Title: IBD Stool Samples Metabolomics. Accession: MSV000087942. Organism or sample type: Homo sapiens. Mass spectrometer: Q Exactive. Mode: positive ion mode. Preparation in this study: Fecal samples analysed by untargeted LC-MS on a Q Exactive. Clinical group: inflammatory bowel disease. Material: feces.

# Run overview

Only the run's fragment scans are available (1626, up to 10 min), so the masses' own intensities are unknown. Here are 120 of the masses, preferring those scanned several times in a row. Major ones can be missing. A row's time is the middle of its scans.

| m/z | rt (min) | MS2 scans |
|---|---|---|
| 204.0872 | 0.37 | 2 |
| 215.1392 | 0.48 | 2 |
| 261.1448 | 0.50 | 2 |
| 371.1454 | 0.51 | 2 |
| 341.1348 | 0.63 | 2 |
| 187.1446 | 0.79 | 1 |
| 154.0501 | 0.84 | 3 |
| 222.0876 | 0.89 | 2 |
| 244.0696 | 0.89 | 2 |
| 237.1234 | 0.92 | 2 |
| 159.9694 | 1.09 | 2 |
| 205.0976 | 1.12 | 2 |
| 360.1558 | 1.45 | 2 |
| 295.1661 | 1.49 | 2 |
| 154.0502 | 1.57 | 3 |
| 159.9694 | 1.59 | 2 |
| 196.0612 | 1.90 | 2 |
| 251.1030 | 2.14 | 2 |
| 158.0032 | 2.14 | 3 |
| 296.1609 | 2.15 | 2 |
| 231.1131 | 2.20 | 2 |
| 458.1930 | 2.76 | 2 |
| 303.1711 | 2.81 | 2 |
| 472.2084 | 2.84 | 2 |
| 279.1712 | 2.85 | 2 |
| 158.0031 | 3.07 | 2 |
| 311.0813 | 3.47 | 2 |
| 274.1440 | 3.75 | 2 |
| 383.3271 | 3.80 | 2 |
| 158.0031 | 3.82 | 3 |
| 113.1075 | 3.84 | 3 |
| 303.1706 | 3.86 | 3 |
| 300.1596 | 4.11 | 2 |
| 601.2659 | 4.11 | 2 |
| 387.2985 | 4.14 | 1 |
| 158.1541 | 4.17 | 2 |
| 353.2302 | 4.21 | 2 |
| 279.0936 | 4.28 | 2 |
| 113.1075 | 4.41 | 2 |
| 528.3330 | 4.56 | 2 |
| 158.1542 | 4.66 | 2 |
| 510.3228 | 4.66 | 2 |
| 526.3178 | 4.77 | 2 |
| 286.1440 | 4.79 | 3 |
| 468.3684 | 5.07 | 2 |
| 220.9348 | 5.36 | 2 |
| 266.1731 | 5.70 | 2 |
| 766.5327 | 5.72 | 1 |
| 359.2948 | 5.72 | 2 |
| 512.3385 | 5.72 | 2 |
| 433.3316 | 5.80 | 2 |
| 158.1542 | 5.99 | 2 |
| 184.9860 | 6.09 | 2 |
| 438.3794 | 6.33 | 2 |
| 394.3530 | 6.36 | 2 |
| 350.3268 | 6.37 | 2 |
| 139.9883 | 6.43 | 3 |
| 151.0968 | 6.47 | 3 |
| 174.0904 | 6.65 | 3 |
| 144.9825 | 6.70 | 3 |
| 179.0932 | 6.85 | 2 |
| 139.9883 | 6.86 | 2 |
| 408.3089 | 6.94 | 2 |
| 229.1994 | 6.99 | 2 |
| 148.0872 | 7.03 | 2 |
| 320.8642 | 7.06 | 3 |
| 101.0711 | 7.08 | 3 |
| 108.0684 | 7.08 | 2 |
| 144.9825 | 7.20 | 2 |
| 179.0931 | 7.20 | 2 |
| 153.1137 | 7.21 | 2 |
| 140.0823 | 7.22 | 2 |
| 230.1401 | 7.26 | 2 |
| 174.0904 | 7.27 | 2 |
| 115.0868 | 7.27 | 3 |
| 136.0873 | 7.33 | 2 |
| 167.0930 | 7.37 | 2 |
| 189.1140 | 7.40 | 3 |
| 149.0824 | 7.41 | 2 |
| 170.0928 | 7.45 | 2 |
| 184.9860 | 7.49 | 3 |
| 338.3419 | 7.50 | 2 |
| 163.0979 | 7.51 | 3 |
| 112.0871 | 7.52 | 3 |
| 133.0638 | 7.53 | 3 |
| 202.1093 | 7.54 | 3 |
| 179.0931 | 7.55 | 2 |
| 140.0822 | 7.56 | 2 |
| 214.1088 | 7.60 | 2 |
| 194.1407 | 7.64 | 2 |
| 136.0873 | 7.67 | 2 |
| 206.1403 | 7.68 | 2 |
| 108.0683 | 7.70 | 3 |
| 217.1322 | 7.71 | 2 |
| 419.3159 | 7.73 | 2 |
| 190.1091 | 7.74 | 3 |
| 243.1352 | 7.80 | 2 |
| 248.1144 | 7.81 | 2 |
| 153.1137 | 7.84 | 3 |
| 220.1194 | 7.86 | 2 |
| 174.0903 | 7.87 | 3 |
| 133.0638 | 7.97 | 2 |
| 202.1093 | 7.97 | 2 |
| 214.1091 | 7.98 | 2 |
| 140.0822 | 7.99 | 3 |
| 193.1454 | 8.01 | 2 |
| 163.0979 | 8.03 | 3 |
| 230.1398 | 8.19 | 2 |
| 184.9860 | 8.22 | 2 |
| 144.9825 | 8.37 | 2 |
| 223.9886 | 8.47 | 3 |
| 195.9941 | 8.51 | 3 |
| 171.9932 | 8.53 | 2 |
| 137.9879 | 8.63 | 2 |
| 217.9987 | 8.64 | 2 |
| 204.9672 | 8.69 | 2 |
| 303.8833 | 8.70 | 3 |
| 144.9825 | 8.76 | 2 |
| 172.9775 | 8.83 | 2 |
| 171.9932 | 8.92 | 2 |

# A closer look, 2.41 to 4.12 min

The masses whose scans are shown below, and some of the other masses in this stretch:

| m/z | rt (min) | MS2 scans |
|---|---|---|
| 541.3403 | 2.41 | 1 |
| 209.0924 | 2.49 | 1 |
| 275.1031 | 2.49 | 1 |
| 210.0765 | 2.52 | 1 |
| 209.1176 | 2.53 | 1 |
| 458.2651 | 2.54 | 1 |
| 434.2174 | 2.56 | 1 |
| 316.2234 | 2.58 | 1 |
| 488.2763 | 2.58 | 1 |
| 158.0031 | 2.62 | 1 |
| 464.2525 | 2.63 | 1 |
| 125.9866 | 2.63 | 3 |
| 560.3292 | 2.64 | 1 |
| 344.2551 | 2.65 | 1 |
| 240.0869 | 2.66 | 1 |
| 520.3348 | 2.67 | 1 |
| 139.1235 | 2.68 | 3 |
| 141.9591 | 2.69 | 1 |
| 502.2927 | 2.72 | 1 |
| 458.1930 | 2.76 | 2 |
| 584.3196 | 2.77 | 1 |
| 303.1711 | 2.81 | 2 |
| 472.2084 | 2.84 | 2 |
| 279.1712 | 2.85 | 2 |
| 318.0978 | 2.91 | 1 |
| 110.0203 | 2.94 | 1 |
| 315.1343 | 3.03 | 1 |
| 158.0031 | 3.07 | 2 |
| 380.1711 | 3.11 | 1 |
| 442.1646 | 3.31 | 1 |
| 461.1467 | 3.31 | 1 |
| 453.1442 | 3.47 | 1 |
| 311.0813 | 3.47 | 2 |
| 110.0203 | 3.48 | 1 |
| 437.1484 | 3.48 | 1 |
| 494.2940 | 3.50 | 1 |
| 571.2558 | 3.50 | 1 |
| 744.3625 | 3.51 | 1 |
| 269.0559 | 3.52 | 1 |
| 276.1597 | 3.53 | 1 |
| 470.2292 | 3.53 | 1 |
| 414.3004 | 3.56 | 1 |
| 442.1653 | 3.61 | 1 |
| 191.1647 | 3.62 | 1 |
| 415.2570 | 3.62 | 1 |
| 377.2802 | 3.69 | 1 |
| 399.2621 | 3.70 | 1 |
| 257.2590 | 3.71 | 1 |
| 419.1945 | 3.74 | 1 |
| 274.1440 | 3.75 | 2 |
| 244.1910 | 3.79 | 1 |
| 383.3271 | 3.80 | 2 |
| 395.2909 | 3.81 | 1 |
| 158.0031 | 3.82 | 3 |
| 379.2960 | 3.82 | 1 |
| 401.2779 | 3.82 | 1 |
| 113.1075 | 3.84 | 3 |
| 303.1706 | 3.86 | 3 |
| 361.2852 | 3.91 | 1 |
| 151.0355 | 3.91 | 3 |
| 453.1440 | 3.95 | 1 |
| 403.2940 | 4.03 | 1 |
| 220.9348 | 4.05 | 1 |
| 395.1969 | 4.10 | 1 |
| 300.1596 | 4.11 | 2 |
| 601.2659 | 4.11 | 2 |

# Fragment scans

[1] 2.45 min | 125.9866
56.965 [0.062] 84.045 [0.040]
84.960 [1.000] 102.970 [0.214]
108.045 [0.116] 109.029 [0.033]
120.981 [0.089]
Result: Reads as calcium adduct ion (CaC3H4NO2+).

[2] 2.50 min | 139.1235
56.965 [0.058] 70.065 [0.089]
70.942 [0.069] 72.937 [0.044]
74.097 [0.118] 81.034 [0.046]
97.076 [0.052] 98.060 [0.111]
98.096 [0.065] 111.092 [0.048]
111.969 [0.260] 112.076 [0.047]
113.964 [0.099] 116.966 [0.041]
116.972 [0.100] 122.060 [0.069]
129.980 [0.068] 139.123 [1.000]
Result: Ion formula probably C8H15N2+. This spectrum alone may not be enough to confirm it.

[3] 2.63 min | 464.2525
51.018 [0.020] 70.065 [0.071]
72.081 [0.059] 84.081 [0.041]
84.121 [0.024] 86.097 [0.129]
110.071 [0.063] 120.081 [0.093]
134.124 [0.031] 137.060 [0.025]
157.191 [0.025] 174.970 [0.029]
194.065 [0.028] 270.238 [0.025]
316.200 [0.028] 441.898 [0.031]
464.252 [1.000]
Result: Ion C25H35N3NaO4+, likely [M+Na]+ of C25H35N3O4; structure open. Another ion of the same compound would help confirm this.
Peak formulas, by exact mass:
- m/z 70.065 C4H8N+
- m/z 72.081 C4H10N+
- m/z 84.081 C5H10N+
- m/z 86.097 C5H12N+
- m/z 110.071 C5H8N3+
- m/z 120.081 C8H10N+
- m/z 137.060 C8H9O2+
- m/z 316.200 C16H27N3NaO2+
- m/z 464.252 C25H35N3NaO4+ precursor

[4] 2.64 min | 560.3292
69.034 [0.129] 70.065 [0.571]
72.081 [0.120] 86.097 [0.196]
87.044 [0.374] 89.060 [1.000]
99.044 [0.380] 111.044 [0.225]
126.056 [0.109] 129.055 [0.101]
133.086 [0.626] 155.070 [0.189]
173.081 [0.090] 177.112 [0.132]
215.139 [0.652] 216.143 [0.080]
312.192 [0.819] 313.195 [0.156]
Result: Ion formula probably C25H46N5O9+. Another ion of the same compound would help confirm this.
Peak formulas, by exact mass:
- m/z 69.034 C4H5O+
- m/z 70.065 C4H8N+
- m/z 72.081 C4H10N+
- m/z 86.097 C5H12N+
- m/z 87.044 C4H7O2+
- m/z 89.060 C4H9O2+
- m/z 99.044 C5H7O2+
- m/z 111.044 C6H7O2+
- m/z 126.056 C6H8NO2+
- m/z 129.055 C6H9O3+
- m/z 133.086 C6H13O3+
- m/z 155.070 C8H11O3+
- m/z 173.081 C8H13O4+
- m/z 177.112 C8H17O4+
- m/z 215.139 C10H19N2O3+
- m/z 312.192 C15H26N3O4+

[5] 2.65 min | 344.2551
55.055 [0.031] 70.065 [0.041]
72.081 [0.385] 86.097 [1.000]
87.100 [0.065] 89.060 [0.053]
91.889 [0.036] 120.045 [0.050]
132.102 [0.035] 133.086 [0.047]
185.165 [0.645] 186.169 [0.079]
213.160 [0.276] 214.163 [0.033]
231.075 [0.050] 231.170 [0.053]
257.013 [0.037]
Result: Ion C17H34N3O4+, likely [M+H]+ of C17H33N3O4; structure open. Likely class: Polypeptides.
Peak formulas, by exact mass:
- m/z 70.065 C4H8N+
- m/z 72.081 C4H10N+
- m/z 86.097 C5H12N+
- m/z 120.045 C7H6NO+
- m/z 185.165 C10H21N2O+
- m/z 213.160 C11H21N2O2+
- m/z 231.170 C11H23N2O3+
Chance of each structure for C17H33N3O4 [M+H]+:
- Val-Ile-Ile, CCC(C)C(NC(=O)C(NC(=O)C(N)C(C)C)C(C)CC)C(=O)O 0.06
- Val-Ile-Leu, CCC(C)C(NC(=O)C(N)C(C)C)C(=O)NC(CC(C)C)C(=O)O 0.04
- Val-Leu-Ile, CCC(C)C(NC(=O)C(CC(C)C)NC(=O)C(N)C(C)C)C(=O)O 0.03
- none of these 0.87

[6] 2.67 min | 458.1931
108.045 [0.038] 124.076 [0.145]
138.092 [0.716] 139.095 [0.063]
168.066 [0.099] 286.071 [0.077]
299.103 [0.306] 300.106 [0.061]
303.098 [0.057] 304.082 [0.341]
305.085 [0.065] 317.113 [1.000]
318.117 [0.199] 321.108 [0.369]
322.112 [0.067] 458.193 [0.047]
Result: Ion formula probably C23H28N3O7+.
Peak formulas, by exact mass:
- m/z 124.076 C7H10NO+
- m/z 138.092 C8H12NO+
- m/z 168.066 C8H10NO3+
- m/z 286.071 C15H12NO5+
- m/z 299.103 C16H15N2O4+
- m/z 303.098 C15H15N2O5+
- m/z 304.082 C15H14NO6+
- m/z 317.113 C16H17N2O5+
- m/z 321.108 C15H17N2O6+
- m/z 458.193 C23H28N3O7+ precursor

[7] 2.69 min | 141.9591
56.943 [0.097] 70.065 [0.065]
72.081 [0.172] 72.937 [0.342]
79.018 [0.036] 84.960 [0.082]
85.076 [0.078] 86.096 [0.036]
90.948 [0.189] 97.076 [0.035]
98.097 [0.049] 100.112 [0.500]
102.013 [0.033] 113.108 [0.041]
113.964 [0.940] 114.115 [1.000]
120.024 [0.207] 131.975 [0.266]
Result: Likely inorganic or metal-containing ion.

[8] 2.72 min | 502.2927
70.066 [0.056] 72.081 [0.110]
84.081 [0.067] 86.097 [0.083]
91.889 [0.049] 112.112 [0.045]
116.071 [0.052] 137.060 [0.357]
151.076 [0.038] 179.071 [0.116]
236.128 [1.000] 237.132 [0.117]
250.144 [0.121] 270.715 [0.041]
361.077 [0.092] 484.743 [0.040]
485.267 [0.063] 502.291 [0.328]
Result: Ion C27H40N3O6+, likely [M+H]+ of C27H39N3O6; structure open. Likely class: Phenols.
Peak formulas, by exact mass:
- m/z 70.066 C4H8N+
- m/z 72.081 C4H10N+
- m/z 84.081 C5H10N+
- m/z 86.097 C5H12N+
- m/z 112.112 C7H14N+
- m/z 116.071 C5H10NO2+
- m/z 137.060 C8H9O2+
- m/z 179.071 C10H11O3+
- m/z 236.128 C13H18NO3+
- m/z 250.144 C14H20NO3+
- m/z 485.267 C27H37N2O6+ (NH3 lost)
- m/z 502.291 C27H40N3O6+ precursor
Chance of each structure for C27H39N3O6 [M+H]+:
- COc1cc(CCC(=O)NCCCCNCCCNC(=O)CCc2ccc(O)c(OC)c2)ccc1O (in silico) 0.16
- COc1ccc(CCC(=O)NCCCCNCCCNC(=O)CCc2ccc(OC)c(O)c2)cc1O (in silico) 0.03
- none of these 0.81

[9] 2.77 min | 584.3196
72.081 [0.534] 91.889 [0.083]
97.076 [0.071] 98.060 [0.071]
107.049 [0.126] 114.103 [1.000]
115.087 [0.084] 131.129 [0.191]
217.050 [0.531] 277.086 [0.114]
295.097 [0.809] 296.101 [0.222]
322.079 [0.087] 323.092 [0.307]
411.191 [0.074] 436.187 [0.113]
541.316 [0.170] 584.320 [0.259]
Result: Fragments with one fitting formula: 131.129 C5H15N4+, 115.087 C5H11N2O+, 114.103 C5H12N3+, 107.049 C7H7O+, 98.060 C5H8NO+, 97.076 C5H9N2+, 72.081 C4H10N+.

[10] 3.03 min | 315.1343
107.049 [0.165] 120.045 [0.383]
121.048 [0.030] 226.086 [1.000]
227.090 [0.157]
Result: Ion C17H19N2O4+, likely [M+H]+ of C17H18N2O4; structure open.
Peak formulas, by exact mass:
- m/z 107.049 C7H7O+
- m/z 120.045 C7H6NO+
- m/z 226.086 C14H12NO2+ (C3H7NO2 lost)

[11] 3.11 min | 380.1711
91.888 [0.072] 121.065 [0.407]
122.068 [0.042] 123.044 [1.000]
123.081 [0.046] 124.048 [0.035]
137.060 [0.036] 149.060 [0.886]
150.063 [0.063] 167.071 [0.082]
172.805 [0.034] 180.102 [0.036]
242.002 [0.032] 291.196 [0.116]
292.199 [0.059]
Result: Ion C19H26NO7+, likely [M+NH4]+ of C19H22O7; structure open.
Peak formulas, by exact mass:
- m/z 121.065 C8H9O+
- m/z 123.044 C7H7O2+
- m/z 123.081 C8H11O+
- m/z 149.060 C9H9O2+
- m/z 167.071 C9H11O3+

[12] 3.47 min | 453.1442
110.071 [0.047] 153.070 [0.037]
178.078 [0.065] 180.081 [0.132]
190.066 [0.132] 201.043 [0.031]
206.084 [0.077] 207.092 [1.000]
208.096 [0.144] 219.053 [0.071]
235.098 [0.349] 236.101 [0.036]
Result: The ion is C22H22ClN6O3+.
Peak formulas, by exact mass:
- m/z 110.071 C5H8N3+
- m/z 180.081 C13H10N+
- m/z 190.066 C14H8N+
- m/z 207.092 C14H11N2+
- m/z 219.053 C8H12ClN2O3+
- m/z 235.098 C14H11N4+

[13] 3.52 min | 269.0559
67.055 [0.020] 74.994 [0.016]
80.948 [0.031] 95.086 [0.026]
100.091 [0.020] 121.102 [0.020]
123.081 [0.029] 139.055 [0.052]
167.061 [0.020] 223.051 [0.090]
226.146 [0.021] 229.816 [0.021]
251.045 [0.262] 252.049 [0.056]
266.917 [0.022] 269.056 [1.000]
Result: Ranked ion formulas (unconfirmed): C14H9N2O4+ 0.93. The first would be C14H8N2O4 as [M+H]+. Under C14H9N2O4+: fragment formulas: 223.051 C13H7N2O2+, 167.061 C11H7N2+, 139.055 C11H7+. Precursor loses H2O to 251.045, CH2O2 to 223.051.

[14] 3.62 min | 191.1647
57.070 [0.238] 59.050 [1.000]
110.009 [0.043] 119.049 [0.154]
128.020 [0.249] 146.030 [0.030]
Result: Ion C10H23O3+, likely [M+H]+ of C10H22O3; structure open. Likely class: Organooxygen compounds.
Peak formulas, by exact mass:
- m/z 57.070 C4H9+
- m/z 59.050 C3H7O+
Chance of each structure for C10H22O3 [M+H]+:
- 1-(1-butoxypropan-2-yloxy)propan-2-ol, CCCCOCC(C)OCC(C)O 0.27
- 2-(2-butoxypropoxy)propan-1-ol, CCCCOC(C)COC(C)CO 0.05
- 3-(3-butoxypropoxy)propan-1-ol, CCCCOCCCOCCCO (in silico) 0.03
- 1-(2-butoxypropoxy)propan-2-ol, CCCCOC(C)COCC(C)O 0.03
- none of these 0.62

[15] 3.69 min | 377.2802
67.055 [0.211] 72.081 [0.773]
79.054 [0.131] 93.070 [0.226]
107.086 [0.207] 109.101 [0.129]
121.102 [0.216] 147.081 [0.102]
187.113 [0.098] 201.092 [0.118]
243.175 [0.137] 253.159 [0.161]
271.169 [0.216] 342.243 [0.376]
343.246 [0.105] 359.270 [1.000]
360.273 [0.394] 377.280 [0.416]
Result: Ion C22H37N2O3+, likely [M+H]+ of C22H36N2O3; structure open.
Peak formulas, by exact mass:
- m/z 67.055 C5H7+
- m/z 72.081 C4H10N+
- m/z 79.054 C6H7+
- m/z 93.070 C7H9+
- m/z 107.086 C8H11+
- m/z 109.101 C8H13+
- m/z 121.102 C9H13+
- m/z 147.081 C10H11O+
- m/z 187.113 C13H15O+
- m/z 201.092 C13H13O2+
- m/z 243.175 C17H23O+
- m/z 342.243 C22H32NO2+ (H2O + NH3 lost)
- m/z 359.270 C22H35N2O2+ (H2O lost)
- m/z 377.280 C22H37N2O3+ precursor

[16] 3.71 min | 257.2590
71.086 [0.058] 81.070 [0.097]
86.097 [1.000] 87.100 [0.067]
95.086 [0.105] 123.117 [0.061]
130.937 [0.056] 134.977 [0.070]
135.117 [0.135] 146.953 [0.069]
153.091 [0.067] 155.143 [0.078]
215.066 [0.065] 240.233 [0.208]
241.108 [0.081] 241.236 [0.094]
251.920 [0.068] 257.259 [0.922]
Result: C15H32N2O, [M+H]+: C(CCCCC)CCCC(=O)NCCCCCN or an isomer (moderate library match).
Peak formulas, by exact mass:
- m/z 71.086 C5H11+
- m/z 81.070 C6H9+
- m/z 86.097 C5H12N+
- m/z 95.086 C7H11+
- m/z 155.143 C10H19O+
- m/z 240.233 C15H30NO+ (NH3 lost)
- m/z 257.259 C15H33N2O+ precursor

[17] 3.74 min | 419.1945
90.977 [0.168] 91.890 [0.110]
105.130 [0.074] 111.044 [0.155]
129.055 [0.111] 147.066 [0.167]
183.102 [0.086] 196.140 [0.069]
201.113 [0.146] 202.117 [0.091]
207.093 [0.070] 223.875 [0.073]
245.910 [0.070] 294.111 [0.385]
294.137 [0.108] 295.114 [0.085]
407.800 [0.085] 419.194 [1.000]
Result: The ion is C23H28N2NaO4+. Another ion of the same compound would help confirm this.
Peak formulas, by exact mass:
- m/z 111.044 C6H7O2+
- m/z 129.055 C6H9O3+
- m/z 147.066 C6H11O4+
- m/z 183.102 C10H15O3+
- m/z 201.113 C10H17O4+
- m/z 207.093 C14H11N2+
- m/z 294.111 C16H17NNaO3+
- m/z 294.137 C18H18N2O2+•
- m/z 419.194 C23H28N2NaO4+ precursor

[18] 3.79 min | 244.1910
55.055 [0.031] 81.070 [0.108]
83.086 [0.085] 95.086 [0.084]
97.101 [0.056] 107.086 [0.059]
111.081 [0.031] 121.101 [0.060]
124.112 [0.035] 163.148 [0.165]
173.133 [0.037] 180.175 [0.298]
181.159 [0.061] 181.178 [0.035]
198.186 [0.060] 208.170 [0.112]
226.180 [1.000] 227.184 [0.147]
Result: Ion C13H26NO3+, likely [M+H]+ of C13H25NO3; structure open. Likely class: Fatty Acyls.
Peak formulas, by exact mass:
- m/z 81.070 C6H9+
- m/z 83.086 C6H11+
- m/z 95.086 C7H11+
- m/z 97.101 C7H13+
- m/z 107.086 C8H11+
- m/z 121.101 C9H13+
- m/z 163.148 C12H19+
- m/z 180.175 C12H22N+ (CH2O2 + H2O lost)
- m/z 181.159 C12H21O+ (CH5NO2 lost)
- m/z 198.186 C12H24NO+ (CH2O2 lost)
- m/z 208.170 C13H22NO+ (2 H2O lost)
- m/z 226.180 C13H24NO2+ (H2O lost)
Chance of each structure for C13H25NO3 [M+H]+:
- 13-amino-13-oxotridecanoic acid, NC(=O)CCCCCCCCCCCC(=O)O (in silico) 0.21
- none of these 0.79

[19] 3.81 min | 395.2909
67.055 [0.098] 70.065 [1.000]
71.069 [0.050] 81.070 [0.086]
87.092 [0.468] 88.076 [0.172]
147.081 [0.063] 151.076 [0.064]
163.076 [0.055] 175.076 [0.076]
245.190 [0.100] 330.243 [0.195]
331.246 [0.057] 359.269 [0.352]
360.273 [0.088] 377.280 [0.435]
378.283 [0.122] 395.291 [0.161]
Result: Ion C22H39N2O4+, likely [M+H]+ of C22H38N2O4; structure open.
Peak formulas, by exact mass:
- m/z 67.055 C5H7+
- m/z 70.065 C4H8N+
- m/z 81.070 C6H9+
- m/z 87.092 C4H11N2+
- m/z 88.076 C4H10NO+
- m/z 147.081 C10H11O+
- m/z 151.076 C9H11O2+
- m/z 163.076 C10H11O2+
- m/z 175.076 C11H11O2+
- m/z 245.190 C17H25O+
- m/z 330.243 C21H32NO2+
- m/z 359.269 C22H35N2O2+ (2 H2O lost)
- m/z 377.280 C22H37N2O3+ (H2O lost)
- m/z 395.291 C22H39N2O4+ precursor

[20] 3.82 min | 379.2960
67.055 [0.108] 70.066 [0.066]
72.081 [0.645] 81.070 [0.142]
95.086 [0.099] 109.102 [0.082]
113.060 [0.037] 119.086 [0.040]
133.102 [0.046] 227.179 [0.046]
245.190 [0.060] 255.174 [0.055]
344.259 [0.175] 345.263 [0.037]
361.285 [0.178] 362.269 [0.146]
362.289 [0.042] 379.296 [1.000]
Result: Ion C22H39N2O3+, likely [M+H]+ of C22H38N2O3; structure open.
Peak formulas, by exact mass:
- m/z 67.055 C5H7+
- m/z 70.066 C4H8N+
- m/z 72.081 C4H10N+
- m/z 81.070 C6H9+
- m/z 95.086 C7H11+
- m/z 109.102 C8H13+
- m/z 113.060 C6H9O2+
- m/z 119.086 C9H11+
- m/z 133.102 C10H13+
- m/z 245.190 C17H25O+
- m/z 344.259 C22H34NO2+ (H2O + NH3 lost)
- m/z 361.285 C22H37N2O2+ (H2O lost)
- m/z 362.269 C22H36NO3+ (NH3 lost)
- m/z 379.296 C22H39N2O3+ precursor

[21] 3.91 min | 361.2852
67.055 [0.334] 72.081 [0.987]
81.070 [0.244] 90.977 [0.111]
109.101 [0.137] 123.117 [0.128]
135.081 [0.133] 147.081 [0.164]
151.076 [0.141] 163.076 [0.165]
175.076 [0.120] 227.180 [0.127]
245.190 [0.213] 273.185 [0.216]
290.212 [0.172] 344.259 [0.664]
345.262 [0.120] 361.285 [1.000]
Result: Ion C22H37N2O2+, likely [M+H]+ of C22H36N2O2; structure open.
Peak formulas, by exact mass:
- m/z 67.055 C5H7+
- m/z 72.081 C4H10N+
- m/z 81.070 C6H9+
- m/z 109.101 C8H13+
- m/z 123.117 C9H15+
- m/z 135.081 C9H11O+
- m/z 147.081 C10H11O+
- m/z 151.076 C9H11O2+
- m/z 163.076 C10H11O2+
- m/z 175.076 C11H11O2+
- m/z 227.180 C17H23+
- m/z 245.190 C17H25O+
- m/z 273.185 C18H25O2+ (C4H12N2 lost)
- m/z 290.212 C18H28NO2+ (C4H9N lost)
- m/z 344.259 C22H34NO2+ (NH3 lost)
- m/z 361.285 C22H37N2O2+ precursor

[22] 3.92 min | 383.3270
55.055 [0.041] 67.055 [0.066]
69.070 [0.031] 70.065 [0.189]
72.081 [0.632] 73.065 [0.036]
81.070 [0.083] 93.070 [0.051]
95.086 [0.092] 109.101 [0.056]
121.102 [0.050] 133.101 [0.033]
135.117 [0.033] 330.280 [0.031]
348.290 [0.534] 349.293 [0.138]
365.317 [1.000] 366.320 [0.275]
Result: Ion C22H43N2O3+, likely [M+H]+ of C22H42N2O3; structure open.
Peak formulas, by exact mass:
- m/z 55.055 C4H7+
- m/z 67.055 C5H7+
- m/z 70.065 C4H8N+
- m/z 72.081 C4H10N+
- m/z 81.070 C6H9+
- m/z 93.070 C7H9+
- m/z 95.086 C7H11+
- m/z 109.101 C8H13+
- m/z 121.102 C9H13+
- m/z 348.290 C22H38NO2+ (H2O + NH3 lost)
- m/z 365.317 C22H41N2O2+ (H2O lost)

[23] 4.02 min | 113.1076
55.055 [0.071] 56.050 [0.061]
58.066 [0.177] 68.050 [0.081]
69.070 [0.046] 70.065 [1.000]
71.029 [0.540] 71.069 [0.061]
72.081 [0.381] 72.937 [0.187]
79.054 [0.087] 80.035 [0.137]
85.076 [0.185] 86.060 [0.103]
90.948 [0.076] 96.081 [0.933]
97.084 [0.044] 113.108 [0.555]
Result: The ion is C6H13N2+.
Peak formulas, by exact mass:
- m/z 55.055 C4H7+ (C2H6N2 lost)
- m/z 56.050 C3H6N+ (C3H7N lost)
- m/z 58.066 C3H8N+ (C3H5N lost)
- m/z 68.050 C4H6N+ (C2H7N lost)
- m/z 69.070 C5H9+ (CH4N2 lost)
- m/z 70.065 C4H8N+ (C2H5N lost)
- m/z 72.081 C4H10N+ (C2H3N lost)
- m/z 85.076 C4H9N2+ (C2H4 lost)
- m/z 96.081 C6H10N+ (NH3 lost)
- m/z 113.108 C6H13N2+ precursor

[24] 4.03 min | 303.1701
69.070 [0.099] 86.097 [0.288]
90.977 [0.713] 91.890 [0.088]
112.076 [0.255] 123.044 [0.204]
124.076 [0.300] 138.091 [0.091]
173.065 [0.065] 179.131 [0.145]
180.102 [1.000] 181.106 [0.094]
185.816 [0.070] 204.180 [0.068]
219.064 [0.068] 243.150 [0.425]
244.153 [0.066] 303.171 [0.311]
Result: Ion C17H23N2O3+, likely [M+H]+ of C17H22N2O3; structure open. This scan alone may not settle the call.
Peak formulas, by exact mass:
- m/z 69.070 C5H9+
- m/z 86.097 C5H12N+
- m/z 112.076 C6H10NO+
- m/z 123.044 C7H7O2+
- m/z 124.076 C7H10NO+
- m/z 138.091 C8H12NO+
- m/z 179.131 C11H17NO+•
- m/z 180.102 C10H14NO2+
- m/z 243.150 C15H19N2O+ (C2H4O2 lost)
- m/z 303.171 C17H23N2O3+ precursor
Chance of each structure for C17H22N2O3 [M+H]+:
- CCC1=C(C)C(=O)NC1=Cc1[nH]c(C)c(CCC(=O)O)c1C 0.23
- none of these 0.77

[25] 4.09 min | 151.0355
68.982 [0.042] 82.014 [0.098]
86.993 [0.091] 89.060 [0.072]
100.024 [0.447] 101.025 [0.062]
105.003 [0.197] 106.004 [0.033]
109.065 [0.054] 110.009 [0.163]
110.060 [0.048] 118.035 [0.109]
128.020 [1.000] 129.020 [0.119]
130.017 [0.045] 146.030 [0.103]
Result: Reads as magnesium adduct ion (MgC5H7N2O2+).

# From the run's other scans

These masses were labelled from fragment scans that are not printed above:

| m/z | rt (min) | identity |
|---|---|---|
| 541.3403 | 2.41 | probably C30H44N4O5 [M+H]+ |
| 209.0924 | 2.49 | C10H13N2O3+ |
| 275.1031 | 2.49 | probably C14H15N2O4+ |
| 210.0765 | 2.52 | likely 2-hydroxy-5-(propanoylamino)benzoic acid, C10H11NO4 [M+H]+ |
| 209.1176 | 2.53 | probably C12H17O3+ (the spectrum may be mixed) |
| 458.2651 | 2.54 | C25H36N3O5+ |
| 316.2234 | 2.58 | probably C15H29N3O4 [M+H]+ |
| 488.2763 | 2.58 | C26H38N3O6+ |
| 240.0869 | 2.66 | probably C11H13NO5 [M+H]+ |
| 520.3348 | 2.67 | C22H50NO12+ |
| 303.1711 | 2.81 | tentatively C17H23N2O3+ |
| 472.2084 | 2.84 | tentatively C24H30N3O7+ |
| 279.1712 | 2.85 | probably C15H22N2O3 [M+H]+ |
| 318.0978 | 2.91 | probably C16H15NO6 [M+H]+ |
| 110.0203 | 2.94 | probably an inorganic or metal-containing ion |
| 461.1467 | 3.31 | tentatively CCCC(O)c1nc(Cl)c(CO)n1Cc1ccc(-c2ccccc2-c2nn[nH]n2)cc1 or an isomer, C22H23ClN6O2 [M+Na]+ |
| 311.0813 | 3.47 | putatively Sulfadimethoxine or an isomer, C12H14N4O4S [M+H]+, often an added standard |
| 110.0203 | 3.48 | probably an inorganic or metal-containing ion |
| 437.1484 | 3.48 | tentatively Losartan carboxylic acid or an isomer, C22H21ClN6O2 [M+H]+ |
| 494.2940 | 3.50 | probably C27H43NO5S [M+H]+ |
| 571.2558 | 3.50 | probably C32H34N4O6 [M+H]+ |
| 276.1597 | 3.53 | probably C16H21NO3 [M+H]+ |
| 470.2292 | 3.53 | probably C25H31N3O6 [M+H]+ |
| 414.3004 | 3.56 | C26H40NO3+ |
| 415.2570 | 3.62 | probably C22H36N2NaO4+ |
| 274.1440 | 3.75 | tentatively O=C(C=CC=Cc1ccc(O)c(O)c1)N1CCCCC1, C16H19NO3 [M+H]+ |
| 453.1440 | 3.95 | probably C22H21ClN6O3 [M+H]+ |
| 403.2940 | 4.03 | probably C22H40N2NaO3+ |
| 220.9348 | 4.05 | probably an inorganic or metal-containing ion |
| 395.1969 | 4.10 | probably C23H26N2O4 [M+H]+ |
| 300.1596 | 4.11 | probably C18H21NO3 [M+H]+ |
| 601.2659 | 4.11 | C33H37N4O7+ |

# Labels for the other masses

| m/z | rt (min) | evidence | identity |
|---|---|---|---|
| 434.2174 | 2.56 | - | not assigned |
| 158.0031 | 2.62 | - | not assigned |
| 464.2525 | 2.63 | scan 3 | probably C25H35N3O4 [M+Na]+ |
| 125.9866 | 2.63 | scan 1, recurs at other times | probably a calcium adduct ion (perhaps background, or a peak's tail) |
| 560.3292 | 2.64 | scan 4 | tentatively C25H46N5O9+ |
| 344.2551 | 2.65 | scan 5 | probably C17H33N3O4 [M+H]+ |
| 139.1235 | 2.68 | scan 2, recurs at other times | tentatively C8H15N2+ (perhaps background, or a peak's tail) |
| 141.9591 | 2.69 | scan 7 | probably an inorganic or metal-containing ion |
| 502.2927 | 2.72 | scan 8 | probably C27H39N3O6 [M+H]+ |
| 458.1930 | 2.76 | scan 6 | tentatively C23H28N3O7+ |
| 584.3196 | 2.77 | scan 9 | not assigned |
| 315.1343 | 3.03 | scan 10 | probably C17H18N2O4 [M+H]+ |
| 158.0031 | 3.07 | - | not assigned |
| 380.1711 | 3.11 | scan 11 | probably C19H22O7 [M+NH4]+ |
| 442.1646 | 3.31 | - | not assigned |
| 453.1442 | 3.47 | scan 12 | C22H22ClN6O3+ |
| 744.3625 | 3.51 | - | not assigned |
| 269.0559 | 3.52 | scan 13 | not assigned |
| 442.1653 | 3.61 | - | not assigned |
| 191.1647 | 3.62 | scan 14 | probably C10H22O3 [M+H]+ |
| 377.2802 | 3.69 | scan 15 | probably C22H36N2O3 [M+H]+ |
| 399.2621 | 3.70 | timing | probably [M+Na]+ of the molecule that gives 377.2802 (C22H36N2O3) |
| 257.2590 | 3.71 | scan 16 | tentatively CCCCCCCCCC(=O)NCCCCCN or an isomer, C15H32N2O [M+H]+ |
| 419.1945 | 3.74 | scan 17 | probably C23H28N2NaO4+ |
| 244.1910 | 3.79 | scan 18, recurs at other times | probably C13H25NO3 [M+H]+ (perhaps background, or a peak's tail) |
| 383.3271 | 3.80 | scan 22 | probably C22H42N2O3 [M+H]+ |
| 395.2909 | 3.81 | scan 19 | probably C22H38N2O4 [M+H]+ |
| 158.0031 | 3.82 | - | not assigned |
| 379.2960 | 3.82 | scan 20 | probably C22H38N2O3 [M+H]+ |
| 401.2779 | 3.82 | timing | probably [M+Na]+ of the molecule that gives 379.2960 (C22H38N2O3) |
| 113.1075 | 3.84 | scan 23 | C6H13N2+ |
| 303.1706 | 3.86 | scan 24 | probably C17H22N2O3 [M+H]+ |
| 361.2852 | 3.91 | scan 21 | probably C22H36N2O2 [M+H]+ |
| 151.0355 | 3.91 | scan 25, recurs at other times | probably a magnesium adduct ion (perhaps background, or a peak's tail) |

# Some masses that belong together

- At 3.69 min, 2 masses probably come from one molecule, C22H36N2O3: 377.2802 [M+H]+ and 399.2621 [M+Na]+.
- At 3.82 min, 2 masses probably come from one molecule, C22H38N2O3: 379.2960 [M+H]+ and 401.2779 [M+Na]+.